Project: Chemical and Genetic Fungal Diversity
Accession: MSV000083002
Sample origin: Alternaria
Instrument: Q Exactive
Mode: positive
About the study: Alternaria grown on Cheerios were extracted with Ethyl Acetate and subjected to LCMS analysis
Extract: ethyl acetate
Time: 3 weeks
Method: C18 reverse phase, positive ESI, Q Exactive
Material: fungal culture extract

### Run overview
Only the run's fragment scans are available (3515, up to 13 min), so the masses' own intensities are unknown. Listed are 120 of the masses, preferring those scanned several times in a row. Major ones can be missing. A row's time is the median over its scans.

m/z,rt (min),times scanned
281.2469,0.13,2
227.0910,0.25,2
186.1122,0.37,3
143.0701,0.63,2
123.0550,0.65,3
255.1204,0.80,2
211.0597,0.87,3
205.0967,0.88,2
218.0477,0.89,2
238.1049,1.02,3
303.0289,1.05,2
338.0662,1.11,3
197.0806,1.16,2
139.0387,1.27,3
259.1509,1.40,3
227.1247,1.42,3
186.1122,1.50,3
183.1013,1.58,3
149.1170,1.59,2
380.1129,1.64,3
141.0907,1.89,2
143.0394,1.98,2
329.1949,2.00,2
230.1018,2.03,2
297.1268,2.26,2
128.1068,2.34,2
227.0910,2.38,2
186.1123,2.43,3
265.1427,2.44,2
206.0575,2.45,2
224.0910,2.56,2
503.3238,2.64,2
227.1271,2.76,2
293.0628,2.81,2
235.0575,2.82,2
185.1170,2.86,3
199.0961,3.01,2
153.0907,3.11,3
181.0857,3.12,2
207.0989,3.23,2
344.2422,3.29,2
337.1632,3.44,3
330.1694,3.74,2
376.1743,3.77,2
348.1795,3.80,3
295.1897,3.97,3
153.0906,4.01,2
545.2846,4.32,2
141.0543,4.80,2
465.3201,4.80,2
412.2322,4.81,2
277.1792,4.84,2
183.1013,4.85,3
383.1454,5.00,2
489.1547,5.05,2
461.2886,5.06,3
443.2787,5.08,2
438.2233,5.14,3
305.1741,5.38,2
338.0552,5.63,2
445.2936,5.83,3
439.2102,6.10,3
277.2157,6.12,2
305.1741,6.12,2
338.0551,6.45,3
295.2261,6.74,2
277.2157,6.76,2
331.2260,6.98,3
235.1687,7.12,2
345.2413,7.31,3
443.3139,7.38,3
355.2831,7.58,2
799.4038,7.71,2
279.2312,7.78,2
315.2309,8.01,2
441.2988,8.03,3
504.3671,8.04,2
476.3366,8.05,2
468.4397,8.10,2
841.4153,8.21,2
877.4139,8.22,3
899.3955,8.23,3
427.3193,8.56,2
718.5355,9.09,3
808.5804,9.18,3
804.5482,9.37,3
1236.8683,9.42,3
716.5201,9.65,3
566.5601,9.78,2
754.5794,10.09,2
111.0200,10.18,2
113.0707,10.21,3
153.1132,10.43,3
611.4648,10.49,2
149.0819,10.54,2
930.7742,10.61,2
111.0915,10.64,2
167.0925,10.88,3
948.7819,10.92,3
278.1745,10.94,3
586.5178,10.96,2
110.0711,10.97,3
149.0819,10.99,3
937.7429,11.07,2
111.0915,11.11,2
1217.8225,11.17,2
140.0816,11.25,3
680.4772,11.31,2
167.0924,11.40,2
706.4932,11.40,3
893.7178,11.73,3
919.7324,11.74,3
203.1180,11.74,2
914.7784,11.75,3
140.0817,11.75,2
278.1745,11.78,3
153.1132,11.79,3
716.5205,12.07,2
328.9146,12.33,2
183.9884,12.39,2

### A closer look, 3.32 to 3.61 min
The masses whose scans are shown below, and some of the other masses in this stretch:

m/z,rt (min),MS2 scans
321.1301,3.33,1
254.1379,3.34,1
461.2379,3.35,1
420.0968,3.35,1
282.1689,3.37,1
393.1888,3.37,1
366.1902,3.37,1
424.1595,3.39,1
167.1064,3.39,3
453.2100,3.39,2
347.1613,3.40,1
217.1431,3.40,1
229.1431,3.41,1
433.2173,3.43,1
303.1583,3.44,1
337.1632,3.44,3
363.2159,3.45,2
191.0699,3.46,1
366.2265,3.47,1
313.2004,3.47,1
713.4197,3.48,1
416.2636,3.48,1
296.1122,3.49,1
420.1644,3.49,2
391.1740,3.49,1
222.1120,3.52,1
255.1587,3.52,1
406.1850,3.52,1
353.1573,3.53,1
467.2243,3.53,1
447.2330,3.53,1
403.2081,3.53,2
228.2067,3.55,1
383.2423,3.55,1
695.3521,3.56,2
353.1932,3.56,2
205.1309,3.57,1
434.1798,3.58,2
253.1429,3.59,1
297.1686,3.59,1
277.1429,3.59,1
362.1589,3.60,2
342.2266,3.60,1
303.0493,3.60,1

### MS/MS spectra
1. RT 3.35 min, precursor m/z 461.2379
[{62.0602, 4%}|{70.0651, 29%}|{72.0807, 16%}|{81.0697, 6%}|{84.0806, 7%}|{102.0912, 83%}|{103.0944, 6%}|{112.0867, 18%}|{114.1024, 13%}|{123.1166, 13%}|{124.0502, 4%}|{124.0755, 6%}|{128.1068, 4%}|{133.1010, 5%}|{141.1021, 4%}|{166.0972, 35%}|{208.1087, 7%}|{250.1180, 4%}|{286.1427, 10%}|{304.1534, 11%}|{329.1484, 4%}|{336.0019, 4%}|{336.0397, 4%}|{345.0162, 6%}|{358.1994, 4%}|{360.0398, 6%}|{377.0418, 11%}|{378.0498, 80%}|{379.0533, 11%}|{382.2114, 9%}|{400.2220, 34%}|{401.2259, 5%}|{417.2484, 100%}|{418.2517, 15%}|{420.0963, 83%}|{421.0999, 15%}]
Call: Neutral losses: CO2 to 417.2484. By mass alone: 166.0972 C8H12N3O+, 124.0755 C7H10NO+, 123.1166 C9H15+, 114.1024 C5H12N3+, 112.0867 C5H10N3+, 102.0912 C5H12NO+, 84.0806 C5H10N+, 81.0697 C6H9+, 72.0807 C4H10N+, 70.0651 C4H8N+. Possible markers: 70.0651 (proline immonium). No formula scored well. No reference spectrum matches.

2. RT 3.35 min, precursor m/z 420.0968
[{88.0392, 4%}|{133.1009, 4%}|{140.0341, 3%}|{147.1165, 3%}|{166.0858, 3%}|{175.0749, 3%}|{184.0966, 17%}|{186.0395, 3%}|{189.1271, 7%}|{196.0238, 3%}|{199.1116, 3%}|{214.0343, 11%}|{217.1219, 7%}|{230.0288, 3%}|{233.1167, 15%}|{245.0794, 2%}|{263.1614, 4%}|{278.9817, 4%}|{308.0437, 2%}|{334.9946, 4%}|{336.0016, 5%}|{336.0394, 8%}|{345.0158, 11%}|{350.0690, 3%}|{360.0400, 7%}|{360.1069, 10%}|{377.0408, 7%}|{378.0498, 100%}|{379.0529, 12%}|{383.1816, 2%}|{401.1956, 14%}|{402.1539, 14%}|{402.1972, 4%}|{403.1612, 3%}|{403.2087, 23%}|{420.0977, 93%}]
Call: Reads as metal adduct ion. Confidence 0.51.

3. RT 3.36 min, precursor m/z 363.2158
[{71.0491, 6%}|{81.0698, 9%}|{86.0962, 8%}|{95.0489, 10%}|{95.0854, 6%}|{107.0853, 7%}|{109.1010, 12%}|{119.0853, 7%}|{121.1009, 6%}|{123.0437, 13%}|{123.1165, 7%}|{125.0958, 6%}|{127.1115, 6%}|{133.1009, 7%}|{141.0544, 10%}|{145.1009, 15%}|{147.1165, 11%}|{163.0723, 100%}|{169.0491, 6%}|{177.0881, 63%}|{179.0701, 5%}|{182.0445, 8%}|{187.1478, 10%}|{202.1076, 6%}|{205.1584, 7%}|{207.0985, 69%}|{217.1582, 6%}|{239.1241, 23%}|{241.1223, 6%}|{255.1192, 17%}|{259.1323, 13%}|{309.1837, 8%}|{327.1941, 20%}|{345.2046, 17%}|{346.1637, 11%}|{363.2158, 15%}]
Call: Likely formula C21H30O5 ([M+H]+, ion C21H31O5+). Some main peaks are unassigned, so the spectrum may be mixed.

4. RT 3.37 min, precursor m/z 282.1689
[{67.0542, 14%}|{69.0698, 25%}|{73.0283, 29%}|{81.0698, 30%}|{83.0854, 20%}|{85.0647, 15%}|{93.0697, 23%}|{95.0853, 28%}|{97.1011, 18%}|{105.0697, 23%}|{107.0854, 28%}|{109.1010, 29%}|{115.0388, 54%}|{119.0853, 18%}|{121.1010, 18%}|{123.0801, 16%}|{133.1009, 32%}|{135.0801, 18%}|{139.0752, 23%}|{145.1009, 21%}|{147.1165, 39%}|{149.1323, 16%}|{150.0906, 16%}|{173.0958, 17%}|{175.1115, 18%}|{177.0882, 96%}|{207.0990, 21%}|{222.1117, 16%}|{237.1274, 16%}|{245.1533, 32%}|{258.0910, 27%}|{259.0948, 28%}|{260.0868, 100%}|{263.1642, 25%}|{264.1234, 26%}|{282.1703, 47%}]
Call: Best ion formula, uncertain: C15H24NO4+. Confidence 0.87.
Fragment ions: m/z 282.1703 C15H24NO4+ (precursor) | m/z 222.1117 C12H16NO3+ (loss of C3H8O) | m/z 175.1115 C12H15O+ (loss of C3H9NO3) | m/z 173.0958 C12H13O+ | m/z 150.0906 C9H12NO+ (loss of C6H12O3) | m/z 149.1323 C11H17+ (loss of C4H7NO4) | m/z 147.1165 C11H15+ (loss of C4H9NO4) | m/z 145.1009 C11H13+ (loss of C4H11NO4) | m/z 139.0752 C8H11O2+ (loss of C7H13NO2) | m/z 135.0801 C9H11O+ (loss of C6H13NO3) | m/z 133.1009 C10H13+ (loss of C5H11NO4) | m/z 123.0801 C8H11O+ (loss of C7H13NO3) | m/z 121.1010 C9H13+ (loss of C6H11NO4) | m/z 119.0853 C9H11+ (loss of C6H13NO4) | m/z 115.0388 C5H7O3+ (loss of C10H17NO) | m/z 109.1010 C8H13+ (loss of C7H11NO4) | m/z 107.0854 C8H11+ (loss of C7H13NO4) | m/z 105.0697 C8H9+ (loss of C7H15NO4) | m/z 97.1011 C7H13+ (loss of C8H11NO4) | m/z 95.0853 C7H11+ (loss of C8H13NO4) | m/z 93.0697 C7H9+ (loss of C8H15NO4) | m/z 85.0647 C5H9O+ (loss of C10H15NO3) | m/z 83.0854 C6H11+ (loss of C9H13NO4) | m/z 81.0698 C6H9+ | m/z 73.0283 C3H5O2+ | m/z 69.0698 C5H9+ | m/z 67.0542 C5H7+

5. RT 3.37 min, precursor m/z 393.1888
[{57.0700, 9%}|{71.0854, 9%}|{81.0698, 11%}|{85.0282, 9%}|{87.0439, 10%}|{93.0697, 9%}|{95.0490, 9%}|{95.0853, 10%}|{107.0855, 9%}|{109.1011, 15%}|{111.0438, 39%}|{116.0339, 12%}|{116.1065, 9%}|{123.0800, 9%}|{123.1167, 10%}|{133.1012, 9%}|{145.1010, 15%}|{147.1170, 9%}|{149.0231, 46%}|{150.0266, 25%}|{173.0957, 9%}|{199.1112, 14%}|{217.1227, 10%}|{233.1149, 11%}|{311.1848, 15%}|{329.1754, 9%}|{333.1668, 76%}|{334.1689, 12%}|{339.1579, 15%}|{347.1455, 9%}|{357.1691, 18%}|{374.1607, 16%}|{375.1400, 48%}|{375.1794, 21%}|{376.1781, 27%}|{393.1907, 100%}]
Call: Neutral losses: H2O to 375.1794, 2 H2O to 357.1691, 3 H2O to 339.1579, C2H4O2 to 333.1668. By mass alone: 147.1170 C11H15+, 145.1010 C11H13+, 133.1012 C10H13+, 123.1167 C9H15+, 123.0800 C8H11O+, 116.1065 C6H14NO+, 116.0339 C4H6NO3+, 111.0438 C6H7O2+, 109.1011 C8H13+, 107.0855 C8H11+, 95.0853 C7H11+, 95.0490 C6H7O+, 93.0697 C7H9+, 87.0439 C4H7O2+, 85.0282 C4H5O2+, 81.0698 C6H9+, 71.0854 C5H11+, 57.0700 C4H9+. No formula scored well. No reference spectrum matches.

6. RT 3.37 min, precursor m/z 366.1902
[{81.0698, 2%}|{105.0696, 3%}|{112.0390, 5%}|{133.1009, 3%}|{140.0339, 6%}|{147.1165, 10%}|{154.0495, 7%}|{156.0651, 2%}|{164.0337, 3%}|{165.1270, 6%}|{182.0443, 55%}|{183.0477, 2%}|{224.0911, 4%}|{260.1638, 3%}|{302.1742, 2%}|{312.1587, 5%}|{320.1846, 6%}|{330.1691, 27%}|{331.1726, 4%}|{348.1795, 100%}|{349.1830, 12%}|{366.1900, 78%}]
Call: Likely formula C19H27NO6 ([M+H]+, ion C19H28NO6+). Confidence 0.97.
Fragment ions: m/z 366.1900 C19H28NO6+ (precursor) | m/z 348.1795 C19H26NO5+ (loss of H2O) | m/z 330.1691 C19H24NO4+ (loss of 2 H2O) | m/z 320.1846 C18H26NO4+ (loss of CH2O2) | m/z 312.1587 C19H22NO3+ (loss of 3 H2O) | m/z 224.0911 C11H14NO4+ (loss of C8H14O2) | m/z 182.0443 C8H8NO4+ (loss of C11H20O2) | m/z 165.1270 C11H17O+ | m/z 154.0495 C7H8NO3+ | m/z 147.1165 C11H15+ | m/z 140.0339 C6H6NO3+ | m/z 112.0390 C5H6NO2+

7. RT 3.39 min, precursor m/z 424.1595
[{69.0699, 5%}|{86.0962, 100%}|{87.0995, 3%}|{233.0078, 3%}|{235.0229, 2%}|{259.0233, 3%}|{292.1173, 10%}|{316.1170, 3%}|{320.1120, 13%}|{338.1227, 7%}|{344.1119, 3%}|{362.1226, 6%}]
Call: Likely formula C20H25NO9 ([M+H]+, ion C20H26NO9+). Confidence 0.95.
Fragment ions: m/z 362.1226 C18H20NO7+ (loss of C2H6O2) | m/z 338.1227 C16H20NO7+ (loss of C4H6O2) | m/z 320.1120 C16H18NO6+ (loss of C4H8O3) | m/z 292.1173 C15H18NO5+ (loss of C5H8O4) | m/z 86.0962 C5H12N+ | m/z 69.0699 C5H9+

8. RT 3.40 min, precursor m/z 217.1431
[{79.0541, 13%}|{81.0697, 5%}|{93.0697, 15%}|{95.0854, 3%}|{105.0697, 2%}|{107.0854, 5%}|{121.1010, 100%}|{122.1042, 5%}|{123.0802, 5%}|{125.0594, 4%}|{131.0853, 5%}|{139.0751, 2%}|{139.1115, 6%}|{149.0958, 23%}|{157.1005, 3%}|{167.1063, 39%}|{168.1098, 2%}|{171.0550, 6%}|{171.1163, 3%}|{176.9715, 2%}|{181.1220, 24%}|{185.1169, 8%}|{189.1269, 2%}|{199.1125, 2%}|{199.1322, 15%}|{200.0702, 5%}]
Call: Likely formula C11H20O4 ([M+H]+, ion C11H21O4+). Confidence 0.97.
Fragment ions: m/z 199.1322 C11H19O3+ (loss of H2O) | m/z 185.1169 C10H17O3+ (loss of CH4O) | m/z 181.1220 C11H17O2+ (loss of 2 H2O) | m/z 167.1063 C10H15O2+ | m/z 149.0958 C10H13O+ | m/z 139.1115 C9H15O+ (loss of C2H6O3) | m/z 131.0853 C10H11+ | m/z 123.0802 C8H11O+ | m/z 121.1010 C9H13+ | m/z 107.0854 C8H11+ | m/z 93.0697 C7H9+ | m/z 81.0697 C6H9+ (loss of C5H12O4) | m/z 79.0541 C6H7+

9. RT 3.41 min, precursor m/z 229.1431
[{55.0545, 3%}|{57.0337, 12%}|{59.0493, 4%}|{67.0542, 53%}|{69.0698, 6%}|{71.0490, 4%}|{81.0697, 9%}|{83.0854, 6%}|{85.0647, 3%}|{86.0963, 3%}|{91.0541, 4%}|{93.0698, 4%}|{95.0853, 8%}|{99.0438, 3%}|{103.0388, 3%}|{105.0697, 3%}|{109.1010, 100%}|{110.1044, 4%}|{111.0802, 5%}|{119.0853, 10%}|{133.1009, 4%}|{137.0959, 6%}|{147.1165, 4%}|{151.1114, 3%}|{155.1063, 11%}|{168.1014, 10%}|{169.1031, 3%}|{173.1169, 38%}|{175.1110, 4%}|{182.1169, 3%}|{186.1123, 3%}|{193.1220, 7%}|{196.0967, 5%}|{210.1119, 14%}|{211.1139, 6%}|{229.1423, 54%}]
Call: Likely formula C12H20O4 ([M+H]+, ion C12H21O4+). Confidence 0.93.
Fragment ions: m/z 229.1423 C12H21O4+ (precursor) | m/z 193.1220 C12H17O2+ (loss of 2 H2O) | m/z 173.1169 C9H17O3+ (loss of C3H4O) | m/z 155.1063 C9H15O2+ (loss of C3H6O2) | m/z 147.1165 C11H15+ | m/z 137.0959 C9H13O+ (loss of C3H8O3) | m/z 133.1009 C10H13+ | m/z 119.0853 C9H11+ | m/z 111.0802 C7H11O+ (loss of C5H10O3) | m/z 109.1010 C8H13+ (loss of C4H8O4) | m/z 95.0853 C7H11+ (loss of C5H10O4) | m/z 93.0698 C7H9+ (loss of C5H12O4) | m/z 83.0854 C6H11+ (loss of C6H10O4) | m/z 81.0697 C6H9+ (loss of C6H12O4) | m/z 71.0490 C4H7O+ (loss of C8H14O3) | m/z 69.0698 C5H9+ (loss of C7H12O4) | m/z 67.0542 C5H7+ (loss of C7H14O4) | m/z 59.0493 C3H7O+ (loss of C9H14O3) | m/z 57.0337 C3H5O+ (loss of C9H16O3)

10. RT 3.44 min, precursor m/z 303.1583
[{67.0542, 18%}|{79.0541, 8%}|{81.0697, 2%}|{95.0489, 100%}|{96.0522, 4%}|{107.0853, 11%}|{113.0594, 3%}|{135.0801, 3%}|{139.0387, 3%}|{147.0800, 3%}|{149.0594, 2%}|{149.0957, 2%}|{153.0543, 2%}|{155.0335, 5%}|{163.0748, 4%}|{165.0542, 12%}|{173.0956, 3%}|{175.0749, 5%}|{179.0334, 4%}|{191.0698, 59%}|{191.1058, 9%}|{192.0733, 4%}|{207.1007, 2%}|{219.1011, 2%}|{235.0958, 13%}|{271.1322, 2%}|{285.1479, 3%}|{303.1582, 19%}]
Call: The ion is C18H23O4+. Confidence 1.00.
Fragment ions: m/z 303.1582 C18H23O4+ (precursor) | m/z 235.0958 C13H15O4+ (loss of C5H8) | m/z 191.1058 C12H15O2+ (loss of C6H8O2) | m/z 191.0698 C11H11O3+ (loss of C7H12O) | m/z 175.0749 C11H11O2+ (loss of C7H12O2) | m/z 165.0542 C9H9O3+ (loss of C9H14O) | m/z 155.0335 C7H7O4+ (loss of C11H16) | m/z 107.0853 C8H11+ (loss of C10H12O4) | m/z 95.0489 C6H7O+ | m/z 79.0541 C6H7+ | m/z 67.0542 C5H7+

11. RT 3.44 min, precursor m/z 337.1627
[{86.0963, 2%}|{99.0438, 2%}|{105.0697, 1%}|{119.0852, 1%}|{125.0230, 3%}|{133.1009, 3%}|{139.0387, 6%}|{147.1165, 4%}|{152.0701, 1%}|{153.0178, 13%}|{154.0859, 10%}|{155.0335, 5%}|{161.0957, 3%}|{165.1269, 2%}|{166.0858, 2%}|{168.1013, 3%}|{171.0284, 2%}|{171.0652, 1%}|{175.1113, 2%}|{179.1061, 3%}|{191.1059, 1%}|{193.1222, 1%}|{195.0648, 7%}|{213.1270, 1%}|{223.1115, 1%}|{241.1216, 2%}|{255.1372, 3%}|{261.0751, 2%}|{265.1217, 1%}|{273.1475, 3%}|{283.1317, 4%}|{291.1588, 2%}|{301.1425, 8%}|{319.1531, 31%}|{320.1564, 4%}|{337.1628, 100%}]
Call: Likely formula C18H24O6 ([M+H]+, ion C18H25O6+). Confidence 0.97.
Fragment ions: m/z 337.1628 C18H25O6+ (precursor) | m/z 319.1531 C18H23O5+ (loss of H2O) | m/z 301.1425 C18H21O4+ (loss of 2 H2O) | m/z 291.1588 C17H23O4+ (loss of CH2O2) | m/z 283.1317 C18H19O3+ (loss of 3 H2O) | m/z 273.1475 C17H21O3+ (loss of CH2O2 + H2O) | m/z 265.1217 C18H17O2+ | m/z 255.1372 C17H19O2+ | m/z 241.1216 C16H17O2+ | m/z 223.1115 C16H15O+ | m/z 213.1270 C15H17O+ (loss of C3H8O5) | m/z 195.0648 C10H11O4+ (loss of C8H14O2) | m/z 193.1222 C12H17O2+ (loss of C6H8O4) | m/z 191.1059 C12H15O2+ (loss of C6H10O4) | m/z 179.1061 C11H15O2+ (loss of C7H10O4) | m/z 175.1113 C12H15O+ (loss of C6H10O5) | m/z 171.0652 C8H11O4+ (loss of C10H14O2) | m/z 171.0284 C7H7O5+ (loss of C11H18O) | m/z 165.1269 C11H17O+ (loss of C7H8O5) | m/z 161.0957 C11H13O+ (loss of C7H12O5) | m/z 155.0335 C7H7O4+ (loss of C11H18O2) | m/z 153.0178 C7H5O4+ (loss of C11H20O2) | m/z 147.1165 C11H15+ (loss of C7H10O6) | m/z 139.0387 C7H7O3+ (loss of C11H18O3) | m/z 133.1009 C10H13+ | m/z 125.0230 C6H5O3+ | m/z 119.0852 C9H11+ | m/z 105.0697 C8H9+ | m/z 99.0438 C5H7O2+

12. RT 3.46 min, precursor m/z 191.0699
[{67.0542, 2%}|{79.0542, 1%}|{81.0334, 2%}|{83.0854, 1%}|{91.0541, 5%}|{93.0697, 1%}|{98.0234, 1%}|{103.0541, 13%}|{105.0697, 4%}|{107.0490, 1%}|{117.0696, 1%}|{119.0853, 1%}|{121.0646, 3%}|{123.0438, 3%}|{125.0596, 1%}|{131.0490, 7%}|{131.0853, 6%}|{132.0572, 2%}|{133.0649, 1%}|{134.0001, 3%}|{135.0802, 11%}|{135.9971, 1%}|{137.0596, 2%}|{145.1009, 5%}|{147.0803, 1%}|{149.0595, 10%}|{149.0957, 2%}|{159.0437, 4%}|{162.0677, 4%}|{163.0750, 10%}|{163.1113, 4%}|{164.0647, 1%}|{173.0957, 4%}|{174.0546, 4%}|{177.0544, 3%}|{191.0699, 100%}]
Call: The ion is C11H11O3+. Confidence 1.00.
Fragment ions: m/z 191.0699 C11H11O3+ (precursor) | m/z 177.0544 C10H9O3+ (loss of CH2) | m/z 163.0750 C10H11O2+ (loss of CO) | m/z 162.0677 C10H10O2+• | m/z 159.0437 C10H7O2+ (loss of CH4O) | m/z 149.0595 C9H9O2+ (loss of C2H2O) | m/z 147.0803 C10H11O+ (loss of CO2) | m/z 137.0596 C8H9O2+ (loss of C3H2O) | m/z 135.0802 C9H11O+ (loss of C2O2) | m/z 133.0649 C9H9O+ (loss of C2H2O2) | m/z 132.0572 C9H8O+• | m/z 131.0490 C9H7O+ (loss of C2H4O2) | m/z 125.0596 C7H9O2+ (loss of C4H2O) | m/z 123.0438 C7H7O2+ (loss of C4H4O) | m/z 121.0646 C8H9O+ (loss of C3H2O2) | m/z 119.0853 C9H11+ (loss of C2O3) | m/z 117.0696 C9H9+ (loss of C2H2O3) | m/z 107.0490 C7H7O+ (loss of C4H4O2) | m/z 105.0697 C8H9+ (loss of C3H2O3) | m/z 103.0541 C8H7+ (loss of C3H4O3) | m/z 93.0697 C7H9+ (loss of C4H2O3) | m/z 91.0541 C7H7+ (loss of C4H4O3) | m/z 81.0334 C5H5O+ (loss of C6H6O2) | m/z 79.0542 C6H7+ (loss of C5H4O3) | m/z 67.0542 C5H7+ (loss of C6H4O3)

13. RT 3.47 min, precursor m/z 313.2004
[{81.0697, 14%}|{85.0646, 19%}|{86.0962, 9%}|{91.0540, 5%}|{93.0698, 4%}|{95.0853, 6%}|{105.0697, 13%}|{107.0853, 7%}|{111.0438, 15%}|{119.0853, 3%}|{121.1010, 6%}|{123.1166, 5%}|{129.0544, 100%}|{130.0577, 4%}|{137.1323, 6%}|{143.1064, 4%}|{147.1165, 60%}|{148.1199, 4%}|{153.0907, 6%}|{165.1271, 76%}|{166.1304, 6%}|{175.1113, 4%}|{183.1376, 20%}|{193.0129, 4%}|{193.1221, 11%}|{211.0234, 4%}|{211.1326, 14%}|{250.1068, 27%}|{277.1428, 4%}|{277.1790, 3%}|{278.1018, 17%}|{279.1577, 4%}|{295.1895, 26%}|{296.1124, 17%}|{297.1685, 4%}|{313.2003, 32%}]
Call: Best ion formula, uncertain: C17H29O5+. Confidence 0.90.
Fragment ions: m/z 313.2003 C17H29O5+ (precursor) | m/z 297.1685 C16H25O5+ (loss of CH4) | m/z 295.1895 C17H27O4+ (loss of H2O) | m/z 211.1326 C12H19O3+ (loss of C5H10O2) | m/z 193.1221 C12H17O2+ (loss of C5H12O3) | m/z 183.1376 C11H19O2+ (loss of C6H10O3) | m/z 165.1271 C11H17O+ (loss of C6H12O4) | m/z 153.0907 C9H13O2+ (loss of C8H16O3) | m/z 147.1165 C11H15+ (loss of C6H14O5) | m/z 137.1323 C10H17+ (loss of C7H12O5) | m/z 129.0544 C6H9O3+ (loss of C11H20O2) | m/z 123.1166 C9H15+ (loss of C8H14O5) | m/z 121.1010 C9H13+ (loss of C8H16O5) | m/z 111.0438 C6H7O2+ | m/z 107.0853 C8H11+ | m/z 105.0697 C8H9+ | m/z 95.0853 C7H11+ | m/z 91.0540 C7H7+ | m/z 85.0646 C5H9O+ | m/z 81.0697 C6H9+

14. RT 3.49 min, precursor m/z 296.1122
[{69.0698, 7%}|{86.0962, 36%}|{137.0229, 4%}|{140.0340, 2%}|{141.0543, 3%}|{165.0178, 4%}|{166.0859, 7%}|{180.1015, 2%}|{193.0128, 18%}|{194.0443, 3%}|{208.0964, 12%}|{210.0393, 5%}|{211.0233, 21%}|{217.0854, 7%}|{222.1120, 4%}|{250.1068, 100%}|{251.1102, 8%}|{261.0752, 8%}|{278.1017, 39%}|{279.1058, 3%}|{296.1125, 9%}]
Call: The ion is C14H18NO6+. Confidence 1.00.
Fragment ions: m/z 296.1125 C14H18NO6+ (precursor) | m/z 278.1017 C14H16NO5+ (loss of H2O) | m/z 261.0752 C14H13O5+ (loss of H2O + NH3) | m/z 250.1068 C13H16NO4+ (loss of CH2O2) | m/z 217.0854 C13H13O3+ (loss of CH5NO3) | m/z 211.0233 C9H7O6+ (loss of C5H11N) | m/z 210.0393 C9H8NO5+ (loss of C5H10O) | m/z 208.0964 C11H14NO3+ (loss of C3H4O3) | m/z 193.0128 C9H5O5+ (loss of C5H13NO) | m/z 166.0859 C9H12NO2+ (loss of C5H6O4) | m/z 165.0178 C8H5O4+ (loss of C6H13NO2) | m/z 86.0962 C5H12N+ | m/z 69.0698 C5H9+

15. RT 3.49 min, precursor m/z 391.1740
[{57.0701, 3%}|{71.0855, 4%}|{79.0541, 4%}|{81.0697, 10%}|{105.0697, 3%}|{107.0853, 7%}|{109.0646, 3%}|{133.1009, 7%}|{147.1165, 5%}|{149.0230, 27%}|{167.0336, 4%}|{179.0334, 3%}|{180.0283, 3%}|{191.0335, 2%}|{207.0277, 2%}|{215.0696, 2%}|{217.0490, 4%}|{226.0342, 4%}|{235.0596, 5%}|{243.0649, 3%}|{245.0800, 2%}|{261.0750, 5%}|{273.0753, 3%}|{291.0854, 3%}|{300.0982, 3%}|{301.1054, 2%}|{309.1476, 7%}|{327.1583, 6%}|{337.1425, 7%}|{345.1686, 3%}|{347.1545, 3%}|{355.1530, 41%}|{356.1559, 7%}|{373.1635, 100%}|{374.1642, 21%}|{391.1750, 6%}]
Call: Likely formula C21H26O7 ([M+H]+, ion C21H27O7+). Confidence 0.93.
Fragment ions: m/z 391.1750 C21H27O7+ (precursor) | m/z 373.1635 C21H25O6+ (loss of H2O) | m/z 355.1530 C21H23O5+ (loss of 2 H2O) | m/z 337.1425 C21H21O4+ (loss of 3 H2O) | m/z 327.1583 C20H23O4+ (loss of CH2O2 + H2O) | m/z 309.1476 C20H21O3+ | m/z 261.0750 C14H13O5+ (loss of C7H14O2) | m/z 235.0596 C12H11O5+ (loss of C9H16O2) | m/z 217.0490 C12H9O4+ (loss of C9H18O3) | m/z 149.0230 C8H5O3+ | m/z 147.1165 C11H15+ | m/z 133.1009 C10H13+ | m/z 107.0853 C8H11+ | m/z 81.0697 C6H9+ | m/z 79.0541 C6H7+

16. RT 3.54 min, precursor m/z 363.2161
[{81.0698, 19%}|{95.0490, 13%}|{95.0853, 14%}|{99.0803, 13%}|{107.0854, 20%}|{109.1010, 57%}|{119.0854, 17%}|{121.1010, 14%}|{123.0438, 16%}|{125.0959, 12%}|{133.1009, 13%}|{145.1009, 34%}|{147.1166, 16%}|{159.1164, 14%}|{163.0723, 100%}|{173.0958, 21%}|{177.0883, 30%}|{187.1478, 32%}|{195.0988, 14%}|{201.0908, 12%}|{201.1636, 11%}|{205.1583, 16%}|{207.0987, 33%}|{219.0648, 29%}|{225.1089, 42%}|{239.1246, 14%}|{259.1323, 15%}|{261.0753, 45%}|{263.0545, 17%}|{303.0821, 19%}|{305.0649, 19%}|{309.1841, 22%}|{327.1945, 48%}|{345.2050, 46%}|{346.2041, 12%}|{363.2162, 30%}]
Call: Likely formula C21H30O5 ([M+H]+, ion C21H31O5+). Confidence 0.73.
Fragment ions: m/z 363.2162 C21H31O5+ (precursor) | m/z 345.2050 C21H29O4+ (loss of H2O) | m/z 327.1945 C21H27O3+ (loss of 2 H2O) | m/z 309.1841 C21H25O2+ (loss of 3 H2O) | m/z 259.1323 C16H19O3+ (loss of C5H12O2) | m/z 219.0648 C12H11O4+ (loss of C9H20O) | m/z 205.1583 C14H21O+ (loss of C7H10O4) | m/z 201.1636 C15H21+ (loss of C6H10O5) | m/z 201.0908 C13H13O2+ (loss of C8H18O3) | m/z 187.1478 C14H19+ (loss of C7H12O5) | m/z 173.0958 C12H13O+ (loss of C9H18O4) | m/z 159.1164 C12H15+ | m/z 147.1166 C11H15+ | m/z 145.1009 C11H13+ | m/z 133.1009 C10H13+ | m/z 125.0959 C8H13O+ | m/z 123.0438 C7H7O2+ | m/z 121.1010 C9H13+ | m/z 119.0854 C9H11+ | m/z 109.1010 C8H13+ | m/z 107.0854 C8H11+ | m/z 99.0803 C6H11O+ | m/z 95.0853 C7H11+ | m/z 95.0490 C6H7O+ | m/z 81.0698 C6H9+

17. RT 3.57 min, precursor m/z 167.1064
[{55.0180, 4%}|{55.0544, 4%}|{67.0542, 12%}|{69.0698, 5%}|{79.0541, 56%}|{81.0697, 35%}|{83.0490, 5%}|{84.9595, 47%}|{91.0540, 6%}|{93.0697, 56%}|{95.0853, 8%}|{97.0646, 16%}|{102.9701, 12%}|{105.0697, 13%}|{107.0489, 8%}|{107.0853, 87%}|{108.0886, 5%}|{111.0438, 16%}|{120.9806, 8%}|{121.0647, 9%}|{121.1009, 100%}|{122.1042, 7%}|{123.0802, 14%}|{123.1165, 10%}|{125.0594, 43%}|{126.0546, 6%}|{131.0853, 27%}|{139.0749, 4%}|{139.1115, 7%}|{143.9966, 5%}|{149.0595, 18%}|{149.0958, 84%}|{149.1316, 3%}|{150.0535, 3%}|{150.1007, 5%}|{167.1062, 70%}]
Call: The ion is C10H15O2+. Confidence 1.00.
Fragment ions: m/z 167.1062 C10H15O2+ (precursor) | m/z 149.0958 C10H13O+ (loss of H2O) | m/z 139.1115 C9H15O+ (loss of CO) | m/z 139.0749 C8H11O2+ (loss of C2H4) | m/z 131.0853 C10H11+ (loss of 2 H2O) | m/z 125.0594 C7H9O2+ (loss of C3H6) | m/z 123.1165 C9H15+ (loss of CO2) | m/z 123.0802 C8H11O+ (loss of C2H4O) | m/z 121.1009 C9H13+ (loss of CH2O2) | m/z 121.0647 C8H9O+ (loss of C2H6O) | m/z 111.0438 C6H7O2+ (loss of C4H8) | m/z 107.0853 C8H11+ (loss of C2H4O2) | m/z 107.0489 C7H7O+ (loss of C3H8O) | m/z 105.0697 C8H9+ (loss of C2H6O2) | m/z 97.0646 C6H9O+ (loss of C4H6O) | m/z 95.0853 C7H11+ (loss of C3H4O2) | m/z 93.0697 C7H9+ (loss of C3H6O2) | m/z 91.0540 C7H7+ (loss of C3H8O2) | m/z 83.0490 C5H7O+ (loss of C5H8O) | m/z 81.0697 C6H9+ (loss of C4H6O2) | m/z 79.0541 C6H7+ (loss of C4H8O2) | m/z 69.0698 C5H9+ (loss of C5H6O2) | m/z 67.0542 C5H7+ (loss of C5H8O2)

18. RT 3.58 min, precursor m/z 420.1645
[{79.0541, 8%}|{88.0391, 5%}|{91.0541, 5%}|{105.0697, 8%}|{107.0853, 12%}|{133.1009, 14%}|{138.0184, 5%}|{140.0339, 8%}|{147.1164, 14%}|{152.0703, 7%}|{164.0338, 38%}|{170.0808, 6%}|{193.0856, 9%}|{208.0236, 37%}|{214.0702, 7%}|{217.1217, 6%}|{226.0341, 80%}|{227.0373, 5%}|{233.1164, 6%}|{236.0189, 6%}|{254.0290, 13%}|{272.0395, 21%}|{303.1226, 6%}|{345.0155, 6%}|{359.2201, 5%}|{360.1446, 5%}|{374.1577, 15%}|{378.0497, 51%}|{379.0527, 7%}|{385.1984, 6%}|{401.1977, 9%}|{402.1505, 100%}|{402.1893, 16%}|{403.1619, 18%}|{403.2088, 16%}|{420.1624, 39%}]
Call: Likely formula C21H25NO8 ([M+H]+, ion C21H26NO8+). Confidence 0.95. Class: Carboxylic acids and derivatives.
Fragment ions: m/z 420.1624 C21H26NO8+ (precursor) | m/z 403.1619 C21H25NO7+• | m/z 374.1577 C20H24NO6+ (loss of CH2O2) | m/z 360.1446 C19H22NO6+ (loss of C2H4O2) | m/z 303.1226 C17H19O5+ (loss of C4H7NO3) | m/z 272.0395 C10H10NO8+ (loss of C11H16) | m/z 254.0290 C10H8NO7+ (loss of C11H18O) | m/z 236.0189 C10H6NO6+ (loss of C11H20O2) | m/z 233.1164 C14H17O3+ (loss of C7H9NO5) | m/z 226.0341 C9H8NO6+ (loss of C12H18O2) | m/z 217.1217 C14H17O2+ | m/z 214.0702 C9H12NO5+ | m/z 208.0236 C9H6NO5+ | m/z 193.0856 C11H13O3+ | m/z 170.0808 C8H12NO3+ | m/z 164.0338 C8H6NO3+ | m/z 152.0703 C8H10NO2+ | m/z 147.1164 C11H15+ | m/z 140.0339 C6H6NO3+ | m/z 138.0184 C6H4NO3+ | m/z 133.1009 C10H13+ | m/z 107.0853 C8H11+ | m/z 105.0697 C8H9+ | m/z 91.0541 C7H7+ | m/z 88.0391 C3H6NO2+ | m/z 79.0541 C6H7+

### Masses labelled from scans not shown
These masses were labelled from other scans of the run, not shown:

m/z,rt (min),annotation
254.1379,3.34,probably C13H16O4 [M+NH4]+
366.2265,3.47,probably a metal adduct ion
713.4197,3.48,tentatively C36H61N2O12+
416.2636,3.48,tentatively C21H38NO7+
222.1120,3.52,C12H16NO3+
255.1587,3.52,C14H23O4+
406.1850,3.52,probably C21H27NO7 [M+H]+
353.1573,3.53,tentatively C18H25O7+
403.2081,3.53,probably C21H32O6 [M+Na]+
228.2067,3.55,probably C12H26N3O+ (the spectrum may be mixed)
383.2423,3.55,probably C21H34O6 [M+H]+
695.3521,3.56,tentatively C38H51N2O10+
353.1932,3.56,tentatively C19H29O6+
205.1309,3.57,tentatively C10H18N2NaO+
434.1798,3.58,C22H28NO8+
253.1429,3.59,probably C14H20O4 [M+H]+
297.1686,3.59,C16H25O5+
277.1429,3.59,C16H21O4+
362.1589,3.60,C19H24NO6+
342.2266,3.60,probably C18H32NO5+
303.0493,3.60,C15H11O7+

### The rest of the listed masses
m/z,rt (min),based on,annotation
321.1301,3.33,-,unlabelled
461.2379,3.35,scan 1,unlabelled
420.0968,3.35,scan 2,probably a metal adduct ion
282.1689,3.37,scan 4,tentatively C15H24NO4+
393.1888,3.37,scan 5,unlabelled
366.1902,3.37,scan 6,probably C19H27NO6 [M+H]+
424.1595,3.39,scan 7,probably C20H25NO9 [M+H]+
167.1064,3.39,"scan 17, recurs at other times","C10H15O2+ (perhaps background, or a peak's tail)"
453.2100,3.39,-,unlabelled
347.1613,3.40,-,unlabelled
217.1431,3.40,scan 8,probably C11H20O4 [M+H]+
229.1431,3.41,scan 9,probably C12H20O4 [M+H]+
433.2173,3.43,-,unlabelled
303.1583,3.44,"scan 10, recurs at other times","C18H23O4+ (perhaps background, or a peak's tail)"
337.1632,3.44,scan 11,probably C18H24O6 [M+H]+
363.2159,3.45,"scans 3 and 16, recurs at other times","probably C21H30O5 [M+H]+ (the spectrum may be mixed) (perhaps background, or a peak's tail)"
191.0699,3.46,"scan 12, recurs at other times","C11H11O3+ (perhaps background, or a peak's tail)"
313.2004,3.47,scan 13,tentatively C17H29O5+
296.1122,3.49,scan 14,C14H18NO6+
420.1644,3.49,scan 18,probably C21H25NO8 [M+H]+
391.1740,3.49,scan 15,probably C21H26O7 [M+H]+
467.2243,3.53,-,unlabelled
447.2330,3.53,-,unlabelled